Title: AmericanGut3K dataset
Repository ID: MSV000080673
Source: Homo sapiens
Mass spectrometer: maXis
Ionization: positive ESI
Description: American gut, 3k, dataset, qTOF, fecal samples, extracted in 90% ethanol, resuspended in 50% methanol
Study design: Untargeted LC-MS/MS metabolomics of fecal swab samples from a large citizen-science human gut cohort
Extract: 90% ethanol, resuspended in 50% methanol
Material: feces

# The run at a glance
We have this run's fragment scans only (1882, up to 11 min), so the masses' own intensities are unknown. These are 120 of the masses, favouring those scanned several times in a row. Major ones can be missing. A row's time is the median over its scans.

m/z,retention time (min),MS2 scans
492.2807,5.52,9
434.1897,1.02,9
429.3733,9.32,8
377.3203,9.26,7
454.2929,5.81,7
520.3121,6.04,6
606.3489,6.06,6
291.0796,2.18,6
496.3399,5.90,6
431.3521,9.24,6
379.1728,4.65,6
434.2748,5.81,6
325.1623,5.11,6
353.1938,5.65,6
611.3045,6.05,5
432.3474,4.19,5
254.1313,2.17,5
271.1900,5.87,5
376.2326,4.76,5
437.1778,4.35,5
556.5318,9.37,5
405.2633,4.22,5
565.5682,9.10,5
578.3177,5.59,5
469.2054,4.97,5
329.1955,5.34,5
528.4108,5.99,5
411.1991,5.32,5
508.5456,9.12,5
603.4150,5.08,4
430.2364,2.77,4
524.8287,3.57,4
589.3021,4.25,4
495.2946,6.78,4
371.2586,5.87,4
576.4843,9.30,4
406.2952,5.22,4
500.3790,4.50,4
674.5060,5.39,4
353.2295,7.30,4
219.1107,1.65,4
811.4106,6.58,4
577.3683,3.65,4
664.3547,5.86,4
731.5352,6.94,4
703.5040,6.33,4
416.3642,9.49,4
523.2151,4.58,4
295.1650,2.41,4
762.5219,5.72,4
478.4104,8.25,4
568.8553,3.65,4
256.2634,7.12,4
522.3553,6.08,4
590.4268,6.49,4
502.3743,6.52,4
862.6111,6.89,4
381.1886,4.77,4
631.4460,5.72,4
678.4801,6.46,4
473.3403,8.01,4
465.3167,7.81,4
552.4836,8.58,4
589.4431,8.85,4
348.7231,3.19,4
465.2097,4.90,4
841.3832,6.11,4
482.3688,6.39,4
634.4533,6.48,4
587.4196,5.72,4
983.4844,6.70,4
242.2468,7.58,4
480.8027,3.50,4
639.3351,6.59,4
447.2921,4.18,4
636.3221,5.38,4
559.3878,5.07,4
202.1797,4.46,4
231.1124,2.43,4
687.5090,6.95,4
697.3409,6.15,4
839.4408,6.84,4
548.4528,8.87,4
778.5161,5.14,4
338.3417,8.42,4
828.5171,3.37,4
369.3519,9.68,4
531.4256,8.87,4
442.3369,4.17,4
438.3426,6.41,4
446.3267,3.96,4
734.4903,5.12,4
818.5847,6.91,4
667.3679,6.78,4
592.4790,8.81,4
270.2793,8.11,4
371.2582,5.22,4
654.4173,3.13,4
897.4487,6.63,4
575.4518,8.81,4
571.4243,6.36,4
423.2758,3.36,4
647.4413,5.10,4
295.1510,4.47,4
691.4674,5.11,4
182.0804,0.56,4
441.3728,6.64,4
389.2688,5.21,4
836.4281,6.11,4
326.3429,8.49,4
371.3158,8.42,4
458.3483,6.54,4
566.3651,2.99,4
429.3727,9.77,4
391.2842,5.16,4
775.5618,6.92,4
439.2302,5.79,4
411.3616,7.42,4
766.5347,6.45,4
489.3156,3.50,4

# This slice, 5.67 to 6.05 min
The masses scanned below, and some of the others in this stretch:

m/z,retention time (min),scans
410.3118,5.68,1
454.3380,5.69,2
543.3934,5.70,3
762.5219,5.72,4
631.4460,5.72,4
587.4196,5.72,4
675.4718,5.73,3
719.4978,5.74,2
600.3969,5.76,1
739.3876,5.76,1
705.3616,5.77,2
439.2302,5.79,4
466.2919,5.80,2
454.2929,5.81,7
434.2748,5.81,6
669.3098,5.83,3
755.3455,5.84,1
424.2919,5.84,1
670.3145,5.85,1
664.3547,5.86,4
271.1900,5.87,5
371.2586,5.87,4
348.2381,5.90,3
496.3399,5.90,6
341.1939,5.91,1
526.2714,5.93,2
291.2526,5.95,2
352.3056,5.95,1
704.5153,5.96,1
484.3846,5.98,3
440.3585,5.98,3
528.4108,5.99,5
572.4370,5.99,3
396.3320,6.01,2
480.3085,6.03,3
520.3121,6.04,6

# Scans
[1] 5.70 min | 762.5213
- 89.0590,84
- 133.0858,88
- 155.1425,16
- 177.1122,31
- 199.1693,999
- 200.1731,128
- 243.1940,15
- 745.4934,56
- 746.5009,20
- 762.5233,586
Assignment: Likely CCCCCCCCCC(=O)OCCOCCOCCOCCOCCOCCOCCOCCOCCOCCOCCOCCOCCO (C36H72O15, [M+NH4]+). Estimated probability 0.73. Class: Fatty Acyls.
Structure candidates for C36H72O15 [M+NH4]+, most likely first: CCCCCCCCCC(=O)OCCOCCOCCOCCOCCOCCOCCOCCOCCOCCOCCOCCOCCO: 0.73; other: 0.27
Peak assignments: 89.0590 C4H9O2+ (*CCOCCO); 133.0858 C6H13O3+ (*CCOCCOCCO); 199.1693 C12H23O2+ (*CCOC(=O)CCCCCCCCC); 745.4934 C36H73O15+ (loss of NH3); 762.5233 precursor

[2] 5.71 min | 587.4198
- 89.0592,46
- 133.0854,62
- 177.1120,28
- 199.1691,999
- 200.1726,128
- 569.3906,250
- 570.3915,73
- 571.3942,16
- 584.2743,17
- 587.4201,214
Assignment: Formula candidates: C33H55N4O5+ 0.12. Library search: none.

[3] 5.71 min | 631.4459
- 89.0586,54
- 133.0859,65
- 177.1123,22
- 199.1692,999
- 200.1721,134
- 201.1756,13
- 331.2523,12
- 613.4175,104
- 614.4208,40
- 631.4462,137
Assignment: Small ions: 133.0859 C6H13O3+, 89.0586 C4H9O2+. No formula scored well. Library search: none.

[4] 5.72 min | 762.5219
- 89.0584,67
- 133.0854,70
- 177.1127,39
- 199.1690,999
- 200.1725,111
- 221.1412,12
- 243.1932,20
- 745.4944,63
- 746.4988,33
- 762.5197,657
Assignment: Likely CCCCCCCCCC(=O)OCCOCCOCCOCCOCCOCCOCCOCCOCCOCCOCCOCCOCCO (C36H72O15, [M+NH4]+). Estimated probability 0.73. Class: Fatty Acyls.
Structure candidates for C36H72O15 [M+NH4]+, most likely first: CCCCCCCCCC(=O)OCCOCCOCCOCCOCCOCCOCCOCCOCCOCCOCCOCCOCCO: 0.73; other: 0.27
Peak assignments: 89.0584 C4H9O2+ (*CCOCCO); 133.0854 C6H13O3+ (*CCOCCOCCO); 199.1690 C12H23O2+ (*CCOC(=O)CCCCCCCCC); 745.4944 C36H73O15+ (loss of NH3); 762.5197 precursor

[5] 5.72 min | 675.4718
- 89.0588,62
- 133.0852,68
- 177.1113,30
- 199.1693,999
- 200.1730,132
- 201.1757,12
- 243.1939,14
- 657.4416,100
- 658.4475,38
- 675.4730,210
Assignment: Ion formula probably C32H68NO13+. The selected precursor is its M+1 isotope peak. Estimated probability 0.59.

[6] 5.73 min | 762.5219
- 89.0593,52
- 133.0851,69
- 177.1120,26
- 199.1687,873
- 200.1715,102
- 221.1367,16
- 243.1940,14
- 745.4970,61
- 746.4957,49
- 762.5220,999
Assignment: Likely CCCCCCCCCC(=O)OCCOCCOCCOCCOCCOCCOCCOCCOCCOCCOCCOCCOCCO (C36H72O15, [M+NH4]+). Estimated probability 0.73. Class: Fatty Acyls.
Structure candidates for C36H72O15 [M+NH4]+, most likely first: CCCCCCCCCC(=O)OCCOCCOCCOCCOCCOCCOCCOCCOCCOCCOCCOCCOCCO: 0.73; other: 0.27
Peak assignments: 89.0593 C4H9O2+ (*CCOCCO); 133.0851 C6H13O3+ (*CCOCCOCCO); 199.1687 C12H23O2+ (*CCOC(=O)CCCCCCCCC); 762.5220 precursor

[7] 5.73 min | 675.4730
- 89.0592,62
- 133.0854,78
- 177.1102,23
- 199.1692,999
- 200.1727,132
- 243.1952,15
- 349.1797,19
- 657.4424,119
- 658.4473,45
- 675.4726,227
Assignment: Ion formula probably C32H68NO13+. The selected precursor is its M+1 isotope peak. Estimated probability 0.69.

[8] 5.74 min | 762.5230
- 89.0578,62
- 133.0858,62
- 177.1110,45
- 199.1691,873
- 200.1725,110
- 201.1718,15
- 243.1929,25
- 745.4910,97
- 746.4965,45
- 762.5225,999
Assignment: Likely CCCCCCCCCC(=O)OCCOCCOCCOCCOCCOCCOCCOCCOCCOCCOCCOCCOCCO (C36H72O15, [M+NH4]+). Estimated probability 0.73. Class: Fatty Acyls.
Structure candidates for C36H72O15 [M+NH4]+, most likely first: CCCCCCCCCC(=O)OCCOCCOCCOCCOCCOCCOCCOCCOCCOCCOCCOCCOCCO: 0.73; other: 0.27
Peak assignments: 133.0858 C6H13O3+ (*CCOCCOCCO); 199.1691 C12H23O2+ (*CCOC(=O)CCCCCCCCC); 745.4910 C36H73O15+ (loss of NH3); 762.5225 precursor

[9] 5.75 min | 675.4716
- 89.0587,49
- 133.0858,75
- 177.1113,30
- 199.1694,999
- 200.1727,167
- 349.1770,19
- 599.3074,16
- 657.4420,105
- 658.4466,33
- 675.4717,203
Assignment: Ion formula probably C32H68NO13+. The selected precursor is its M+1 isotope peak. Estimated probability 0.70.

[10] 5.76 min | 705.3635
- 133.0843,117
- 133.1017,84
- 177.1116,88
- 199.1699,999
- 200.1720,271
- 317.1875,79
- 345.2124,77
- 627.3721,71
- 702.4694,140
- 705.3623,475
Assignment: Small ions: 133.1017 C10H13+. No formula scored well. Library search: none.

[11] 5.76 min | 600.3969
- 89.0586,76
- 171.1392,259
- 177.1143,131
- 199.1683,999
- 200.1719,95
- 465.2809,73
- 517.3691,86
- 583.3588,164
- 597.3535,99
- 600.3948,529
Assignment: Tentatively CCCCCCCCCC(=O)OCCOCCOCCOCCOCCOCCOCCOCCOCC(=O)O (C28H54O12, [M+NH4]+). A better scan would help confirm this. Estimated probability 0.68.
Structure candidates for C28H54O12 [M+NH4]+, most likely first: CCCCCCCCCC(=O)OCCOCCOCCOCCOCCOCCOCCOCCOCC(=O)O: 0.68; other: 0.32
Peak assignments: 89.0586 C4H9O2+; 199.1683 C12H23O2+; 600.3948 precursor

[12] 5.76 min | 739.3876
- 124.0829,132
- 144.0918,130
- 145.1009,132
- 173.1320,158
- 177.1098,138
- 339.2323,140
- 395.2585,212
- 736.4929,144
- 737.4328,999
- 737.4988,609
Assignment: Small ions: 173.1320 C13H17+, 145.1009 C11H13+. No formula scored well. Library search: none.

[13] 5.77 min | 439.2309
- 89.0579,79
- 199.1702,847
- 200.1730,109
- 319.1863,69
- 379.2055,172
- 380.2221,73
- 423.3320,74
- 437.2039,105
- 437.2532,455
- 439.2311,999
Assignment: The ion is C21H36NaO8+. A better scan would help confirm this.

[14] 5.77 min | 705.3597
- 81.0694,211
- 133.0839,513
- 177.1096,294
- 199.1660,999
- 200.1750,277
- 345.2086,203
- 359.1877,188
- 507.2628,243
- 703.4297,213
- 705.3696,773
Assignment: Small ions: 81.0694 C6H9+. No formula scored well. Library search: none.

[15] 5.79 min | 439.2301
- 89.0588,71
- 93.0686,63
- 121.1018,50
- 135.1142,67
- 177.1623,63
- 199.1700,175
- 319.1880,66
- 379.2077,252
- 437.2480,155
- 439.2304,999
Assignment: C21H36NaO8+; most likely C21H36O8 as [M+Na]+. No structure assigned. Estimated probability 0.87. Class: Carboxylic acids and derivatives.
Structure candidates for C21H36O8 [M+Na]+, most likely first: [(2S,3S,4R)-2,3,4-triacetyloxytridecyl] acetate, CCCCCCCCCC(OC(C)=O)C(OC(C)=O)C(COC(C)=O)OC(C)=O: 0.16; [7-acetyloxy-4,4-bis(3-acetyloxypropyl)heptyl] acetate, CC(=O)OCCCC(CCCOC(C)=O)(CCCOC(C)=O)CCCOC(C)=O: 0.09; other: 0.75
Peak assignments: 89.0588 C4H9O2+; 93.0686 C7H9+; 177.1623 C13H21+; 379.2077 C19H32NaO6+ (loss of C2H4O2); 439.2304 precursor

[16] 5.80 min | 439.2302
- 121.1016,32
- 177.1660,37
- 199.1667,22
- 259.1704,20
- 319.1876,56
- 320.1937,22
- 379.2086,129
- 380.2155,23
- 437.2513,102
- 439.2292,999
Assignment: Ion formula probably C21H36NaO8+. A better scan would help confirm this. Estimated probability 0.87.
Peak assignments: 121.1016 C9H13+; 379.2086 C19H32NaO6+ (loss of C2H4O2); 439.2292 precursor

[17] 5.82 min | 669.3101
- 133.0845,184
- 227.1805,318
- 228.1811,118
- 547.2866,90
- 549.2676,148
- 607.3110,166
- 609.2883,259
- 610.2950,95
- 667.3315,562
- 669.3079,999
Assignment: Ion formula probably C31H50NaO14+.

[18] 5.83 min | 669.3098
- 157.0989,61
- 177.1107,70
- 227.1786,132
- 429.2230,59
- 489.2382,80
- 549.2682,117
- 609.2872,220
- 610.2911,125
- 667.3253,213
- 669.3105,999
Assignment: Ion formula probably C31H50NaO14+. Estimated probability 0.71.
Peak assignments: 227.1786 C17H23+; 429.2230 C23H34NaO6+; 610.2911 C29H47NaO12+•; 669.3105 precursor

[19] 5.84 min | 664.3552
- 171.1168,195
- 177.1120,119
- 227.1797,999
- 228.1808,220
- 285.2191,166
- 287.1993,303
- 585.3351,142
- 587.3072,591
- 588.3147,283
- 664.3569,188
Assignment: Ion formula probably C31H54NO14+. This ion alone may not settle the call. Estimated probability 0.80.
Peak assignments: 171.1168 C13H15+; 227.1797 C17H23+; 285.2191 C20H29O+; 287.1993 C19H27O2+; 587.3072 C29H47O12+ (loss of C2H7NO2); 588.3147 C29H48O12+•; 664.3569 precursor

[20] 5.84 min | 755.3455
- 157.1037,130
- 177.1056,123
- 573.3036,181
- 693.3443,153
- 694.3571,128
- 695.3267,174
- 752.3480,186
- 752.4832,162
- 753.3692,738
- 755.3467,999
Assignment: Ion formula probably C35H56NaO16+. This ion alone may not settle the call.

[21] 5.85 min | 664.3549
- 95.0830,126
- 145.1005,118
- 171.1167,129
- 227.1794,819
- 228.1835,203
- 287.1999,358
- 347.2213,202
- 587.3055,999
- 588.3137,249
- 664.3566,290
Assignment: Ion formula probably C31H54NO14+. This ion alone may not settle the call. Estimated probability 0.76.
Peak assignments: 145.1005 C11H13+; 171.1167 C13H15+; 227.1794 C17H23+; 287.1999 C19H27O2+; 347.2213 C21H31O4+; 587.3055 C29H47O12+ (loss of C2H7NO2); 588.3137 C29H48O12+•; 664.3566 precursor

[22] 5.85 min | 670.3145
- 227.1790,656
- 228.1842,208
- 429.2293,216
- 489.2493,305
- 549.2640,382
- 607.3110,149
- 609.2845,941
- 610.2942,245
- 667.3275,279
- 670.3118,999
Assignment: Ion formula probably C31H50NaO14+. The selected precursor is its M+1 isotope peak. Estimated probability 0.75.

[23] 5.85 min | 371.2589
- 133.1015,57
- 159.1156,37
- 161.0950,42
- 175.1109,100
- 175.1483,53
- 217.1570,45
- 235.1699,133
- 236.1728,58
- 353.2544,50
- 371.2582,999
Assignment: The ion is C24H35O3+.

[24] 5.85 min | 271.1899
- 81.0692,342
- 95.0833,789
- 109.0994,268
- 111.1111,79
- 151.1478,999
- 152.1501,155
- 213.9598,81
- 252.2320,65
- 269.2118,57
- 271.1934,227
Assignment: Ion formula probably C15H27O4+. A better scan would help confirm this. Estimated probability 0.86.
Peak assignments: 81.0692 C6H9+ (loss of C9H18O4); 151.1478 C11H19+ (loss of C4H8O4)

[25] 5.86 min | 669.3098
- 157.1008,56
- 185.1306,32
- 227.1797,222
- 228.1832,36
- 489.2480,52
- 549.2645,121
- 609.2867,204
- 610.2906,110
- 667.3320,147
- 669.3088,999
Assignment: Ion formula probably C31H50NaO14+. Estimated probability 0.71.
Peak assignments: 157.1008 C12H13+; 185.1306 C14H17+; 227.1797 C17H23+; 609.2867 C29H46NaO12+ (loss of C2H4O2); 610.2906 C29H47NaO12+•; 669.3088 precursor

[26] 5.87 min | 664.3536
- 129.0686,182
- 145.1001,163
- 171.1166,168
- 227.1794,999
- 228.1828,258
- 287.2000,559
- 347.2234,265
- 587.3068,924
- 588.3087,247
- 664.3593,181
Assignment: Ion formula probably C31H54NO14+. This ion alone may not settle the call. Estimated probability 0.77.
Peak assignments: 129.0686 C10H9+; 145.1001 C11H13+; 171.1166 C13H15+; 227.1794 C17H23+; 287.2000 C19H27O2+; 347.2234 C24H29NO+•; 587.3068 C29H47O12+ (loss of C2H7NO2); 664.3593 precursor

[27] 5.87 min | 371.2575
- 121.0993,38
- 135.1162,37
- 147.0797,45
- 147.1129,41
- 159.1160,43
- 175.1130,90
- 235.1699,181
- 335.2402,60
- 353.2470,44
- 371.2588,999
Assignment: The ion is C24H35O3+.

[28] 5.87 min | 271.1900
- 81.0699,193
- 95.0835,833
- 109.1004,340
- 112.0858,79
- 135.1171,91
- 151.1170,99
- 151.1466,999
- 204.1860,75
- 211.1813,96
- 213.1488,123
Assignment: Ion formula probably C15H27O4+. A better scan would help confirm this. Estimated probability 0.87.
Peak assignments: 81.0699 C6H9+ (loss of C9H18O4); 109.1004 C8H13+ (loss of C7H14O4); 135.1171 C10H15+ (loss of C5H12O4); 151.1466 C11H19+ (loss of C4H8O4); 213.1488 C12H21O3+ (loss of C3H6O)

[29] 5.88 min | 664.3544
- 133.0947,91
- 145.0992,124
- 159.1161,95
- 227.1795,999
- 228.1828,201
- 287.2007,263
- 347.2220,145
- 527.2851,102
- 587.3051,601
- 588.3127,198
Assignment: Ion formula probably C31H54NO14+. This ion alone may not settle the call. Estimated probability 0.73.
Peak assignments: 159.1161 C12H15+; 227.1795 C17H23+; 287.2007 C19H27O2+; 347.2220 C21H31O4+; 527.2851 C27H43O10+ (loss of C4H11NO4); 587.3051 C29H47O12+ (loss of C2H7NO2); 588.3127 C29H48O12+•

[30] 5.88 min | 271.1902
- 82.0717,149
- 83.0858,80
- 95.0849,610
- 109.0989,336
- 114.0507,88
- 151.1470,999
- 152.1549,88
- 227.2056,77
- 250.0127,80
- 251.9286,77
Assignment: Ion formula probably C15H27O4+. A better scan would help confirm this. Estimated probability 0.87.
Peak assignments: 83.0858 C6H11+ (loss of C9H16O4); 95.0849 C7H11+ (loss of C8H16O4); 151.1470 C11H19+ (loss of C4H8O4)

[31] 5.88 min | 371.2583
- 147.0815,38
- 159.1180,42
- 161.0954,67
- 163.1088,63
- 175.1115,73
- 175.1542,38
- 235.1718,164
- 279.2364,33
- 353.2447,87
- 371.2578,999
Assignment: The ion is C24H35O3+.

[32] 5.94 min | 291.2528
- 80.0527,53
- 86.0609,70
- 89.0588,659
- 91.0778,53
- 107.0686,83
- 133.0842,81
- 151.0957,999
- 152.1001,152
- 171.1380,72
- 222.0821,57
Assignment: C16H35O4+; most likely C16H34O4 as [M+H]+. No structure assigned. A better scan would help confirm this. Estimated probability 0.91.
Peak assignments: 151.0957 C6H15O4+ (loss of C10H20)

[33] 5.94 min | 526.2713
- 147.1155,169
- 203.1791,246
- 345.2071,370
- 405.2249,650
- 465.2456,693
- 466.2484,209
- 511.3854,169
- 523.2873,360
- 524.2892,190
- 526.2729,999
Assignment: Small ions: 147.1155 C11H15+. No formula scored well. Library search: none.

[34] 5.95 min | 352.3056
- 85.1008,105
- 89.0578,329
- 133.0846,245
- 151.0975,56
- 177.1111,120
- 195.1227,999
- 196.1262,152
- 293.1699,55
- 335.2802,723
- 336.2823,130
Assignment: Ion formula probably C18H42NO5+. A better scan would help confirm this. Estimated probability 0.72.
Structure candidates for C18H38O5 [M+NH4]+, most likely first: 2-[2-[2-(2-decoxyethoxy)ethoxy]ethoxy]ethanol, CCCCCCCCCCOCCOCCOCCOCCO: 0.27; other: 0.73
Peak assignments: 85.1008 C6H13+; 195.1227 C8H19O5+ (loss of C10H23N)

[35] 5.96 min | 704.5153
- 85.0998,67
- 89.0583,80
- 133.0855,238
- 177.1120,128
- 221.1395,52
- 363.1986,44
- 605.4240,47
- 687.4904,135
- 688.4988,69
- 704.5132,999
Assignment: Ion formula probably C34H74NO13+. Estimated probability 0.75.
Peak assignments: 89.0583 C4H9O2+; 133.0855 C6H13O3+; 221.1395 C13H19NO2+•; 363.1986 C17H31O8+; 605.4240 C32H61O10+; 687.4904 C34H71O13+ (loss of NH3); 704.5132 precursor

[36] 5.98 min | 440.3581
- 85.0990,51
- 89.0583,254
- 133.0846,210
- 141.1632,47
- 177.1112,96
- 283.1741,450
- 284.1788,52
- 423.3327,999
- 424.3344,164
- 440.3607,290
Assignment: [M+NH4]+ of C22H46O7; a weak lead is CCCCCCCCCCOCCOCCOCCOCCOCCOCCO or something close to it. Estimated probability 0.62. Class: Organooxygen compounds.
Peak assignments: 89.0583 C4H9O2+; 133.0846 C6H13O3+; 141.1632 C10H21+; 283.1741 C12H27O7+ (loss of C10H23N); 423.3327 C22H47O7+ (loss of NH3); 440.3607 precursor

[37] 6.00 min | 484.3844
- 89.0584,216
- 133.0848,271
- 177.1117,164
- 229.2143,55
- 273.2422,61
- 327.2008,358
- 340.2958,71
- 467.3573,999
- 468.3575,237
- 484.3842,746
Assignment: [M+NH4]+ of C24H50O8; a weak lead is CCCCCCCCCCOCCOCCOCCOCCOCCOCCOCCO or something close to it. Estimated probability 0.58. Class: Organooxygen compounds.
Peak assignments: 89.0584 C4H9O2+; 133.0848 C6H13O3+; 229.2143 C14H29O2+; 327.2008 C14H31O8+ (loss of C10H23N); 467.3573 C24H51O8+ (loss of NH3); 484.3842 precursor

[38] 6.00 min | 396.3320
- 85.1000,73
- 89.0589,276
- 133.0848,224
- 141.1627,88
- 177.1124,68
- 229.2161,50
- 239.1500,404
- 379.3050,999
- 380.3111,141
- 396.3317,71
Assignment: [M+NH4]+ of C20H42O6; a weak lead is 2-[2-[2-[2-(2-decoxyethoxy)ethoxy]ethoxy]ethoxy]ethanol, CCCCCCCCCCOCCOCCOCCOCCOCCO or something close to it. Estimated probability 0.51. Class: Organooxygen compounds.
Structure candidates for C20H42O6 [M+NH4]+, most likely first: 2-[2-[2-[2-(2-decoxyethoxy)ethoxy]ethoxy]ethoxy]ethanol, CCCCCCCCCCOCCOCCOCCOCCOCCO: 0.35; CC(C)CCCCCCCOCCOCCOCCOCCOCCO: 0.11; CCCCCCC(C)CCOCCOCCOCCOCCOCCO: 0.05; CCCCC(C)CCCCOCCOCCOCCOCCOCCO: 0.05; CCCCCCCC(C)COCCOCCOCCOCCOCCO: 0.05; other: 0.39
Peak assignments: 85.1000 C6H13+; 89.0589 C4H9O2+; 133.0848 C6H13O3+; 141.1627 C10H21+; 379.3050 C20H43O6+ (loss of NH3); 396.3317 precursor

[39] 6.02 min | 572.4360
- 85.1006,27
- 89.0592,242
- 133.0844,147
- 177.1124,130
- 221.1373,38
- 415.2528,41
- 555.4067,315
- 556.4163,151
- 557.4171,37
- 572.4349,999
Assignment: [M+NH4]+ of C28H58O10; a weak lead is CCCCCCCCCCOCCOCCOCCOCCOCCOCCOCCOCCOCCO or something close to it. Estimated probability 0.51. Class: Organooxygen compounds.
Peak assignments: 85.1006 C6H13+; 89.0592 C4H9O2+; 133.0844 C6H13O3+; 221.1373 C10H21O5+; 415.2528 C18H39O10+ (loss of C10H23N); 555.4067 C28H59O10+ (loss of NH3); 572.4349 precursor

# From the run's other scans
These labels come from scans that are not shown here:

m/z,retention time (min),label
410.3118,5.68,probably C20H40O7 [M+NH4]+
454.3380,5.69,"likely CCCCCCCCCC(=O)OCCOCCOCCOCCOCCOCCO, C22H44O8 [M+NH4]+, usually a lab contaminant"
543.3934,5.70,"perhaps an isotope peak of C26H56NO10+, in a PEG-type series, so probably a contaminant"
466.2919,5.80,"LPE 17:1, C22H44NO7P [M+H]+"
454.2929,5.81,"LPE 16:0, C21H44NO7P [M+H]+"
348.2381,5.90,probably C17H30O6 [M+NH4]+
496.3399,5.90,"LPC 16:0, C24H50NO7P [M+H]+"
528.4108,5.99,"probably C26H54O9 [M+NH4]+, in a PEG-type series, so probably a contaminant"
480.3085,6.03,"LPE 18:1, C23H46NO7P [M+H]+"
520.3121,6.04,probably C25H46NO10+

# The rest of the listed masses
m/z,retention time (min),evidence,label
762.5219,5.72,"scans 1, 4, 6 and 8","likely CCCCCCCCCC(=O)OCCOCCOCCOCCOCCOCCOCCOCCOCCOCCOCCOCCOCCO, C36H72O15 [M+NH4]+, usually a lab contaminant"
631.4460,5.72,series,"probably an ethoxylated polymer, in a series with steps of C2H4O"
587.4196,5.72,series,"probably an ethoxylated polymer, in a series with steps of C2H4O"
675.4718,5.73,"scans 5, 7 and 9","perhaps an isotope peak of C32H68NO13+, in a PEG-type series, so probably a contaminant"
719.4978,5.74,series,"probably an ethoxylated polymer, in a series with steps of C2H4O"
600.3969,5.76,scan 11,"tentatively CCCCCCCCCC(=O)OCCOCCOCCOCCOCCOCCOCCOCCOCC(=O)O, C28H54O12 [M+NH4]+, usually a lab contaminant"
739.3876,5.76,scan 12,unlabelled
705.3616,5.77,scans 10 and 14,unlabelled
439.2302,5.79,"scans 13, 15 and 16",probably C21H36O8 [M+Na]+
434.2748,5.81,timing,probably [M+NH4]+ of the molecule that gives 439.2302 (C21H36O8)
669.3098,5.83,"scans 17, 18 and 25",tentatively C31H50NaO14+
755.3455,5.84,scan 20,tentatively C35H56NaO16+
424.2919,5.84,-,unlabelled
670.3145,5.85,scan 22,perhaps an isotope peak of C31H50NaO14+
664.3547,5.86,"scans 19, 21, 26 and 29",tentatively C31H54NO14+
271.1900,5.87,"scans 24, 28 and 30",tentatively C15H27O4+
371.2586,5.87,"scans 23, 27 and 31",probably C24H35O3+
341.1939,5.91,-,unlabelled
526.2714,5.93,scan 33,unlabelled
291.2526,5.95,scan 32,probably C16H34O4 [M+H]+
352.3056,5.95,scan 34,"tentatively C18H42NO5+, in a PEG-type series, so probably a contaminant"
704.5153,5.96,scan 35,tentatively C34H74NO13+
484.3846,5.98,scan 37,"tentatively CCCCCCCCCCOCCOCCOCCOCCOCCOCCOCCO or an isomer, C24H50O8 [M+NH4]+, usually a lab contaminant"
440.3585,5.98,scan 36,"tentatively CCCCCCCCCCOCCOCCOCCOCCOCCOCCO or an isomer, C22H46O7 [M+NH4]+, usually a lab contaminant"
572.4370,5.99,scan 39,"tentatively CCCCCCCCCCOCCOCCOCCOCCOCCOCCOCCOCCOCCO or an isomer, C28H58O10 [M+NH4]+, usually a lab contaminant"
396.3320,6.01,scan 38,"tentatively 2-[2-[2-[2-(2-decoxyethoxy)ethoxy]ethoxy]ethoxy]ethanol or an isomer, C20H42O6 [M+NH4]+, usually a lab contaminant"

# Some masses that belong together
- At 5.79 min, 2 masses probably come from one molecule, C21H36O8: 439.2302 [M+Na]+ and 434.2748 [M+NH4]+.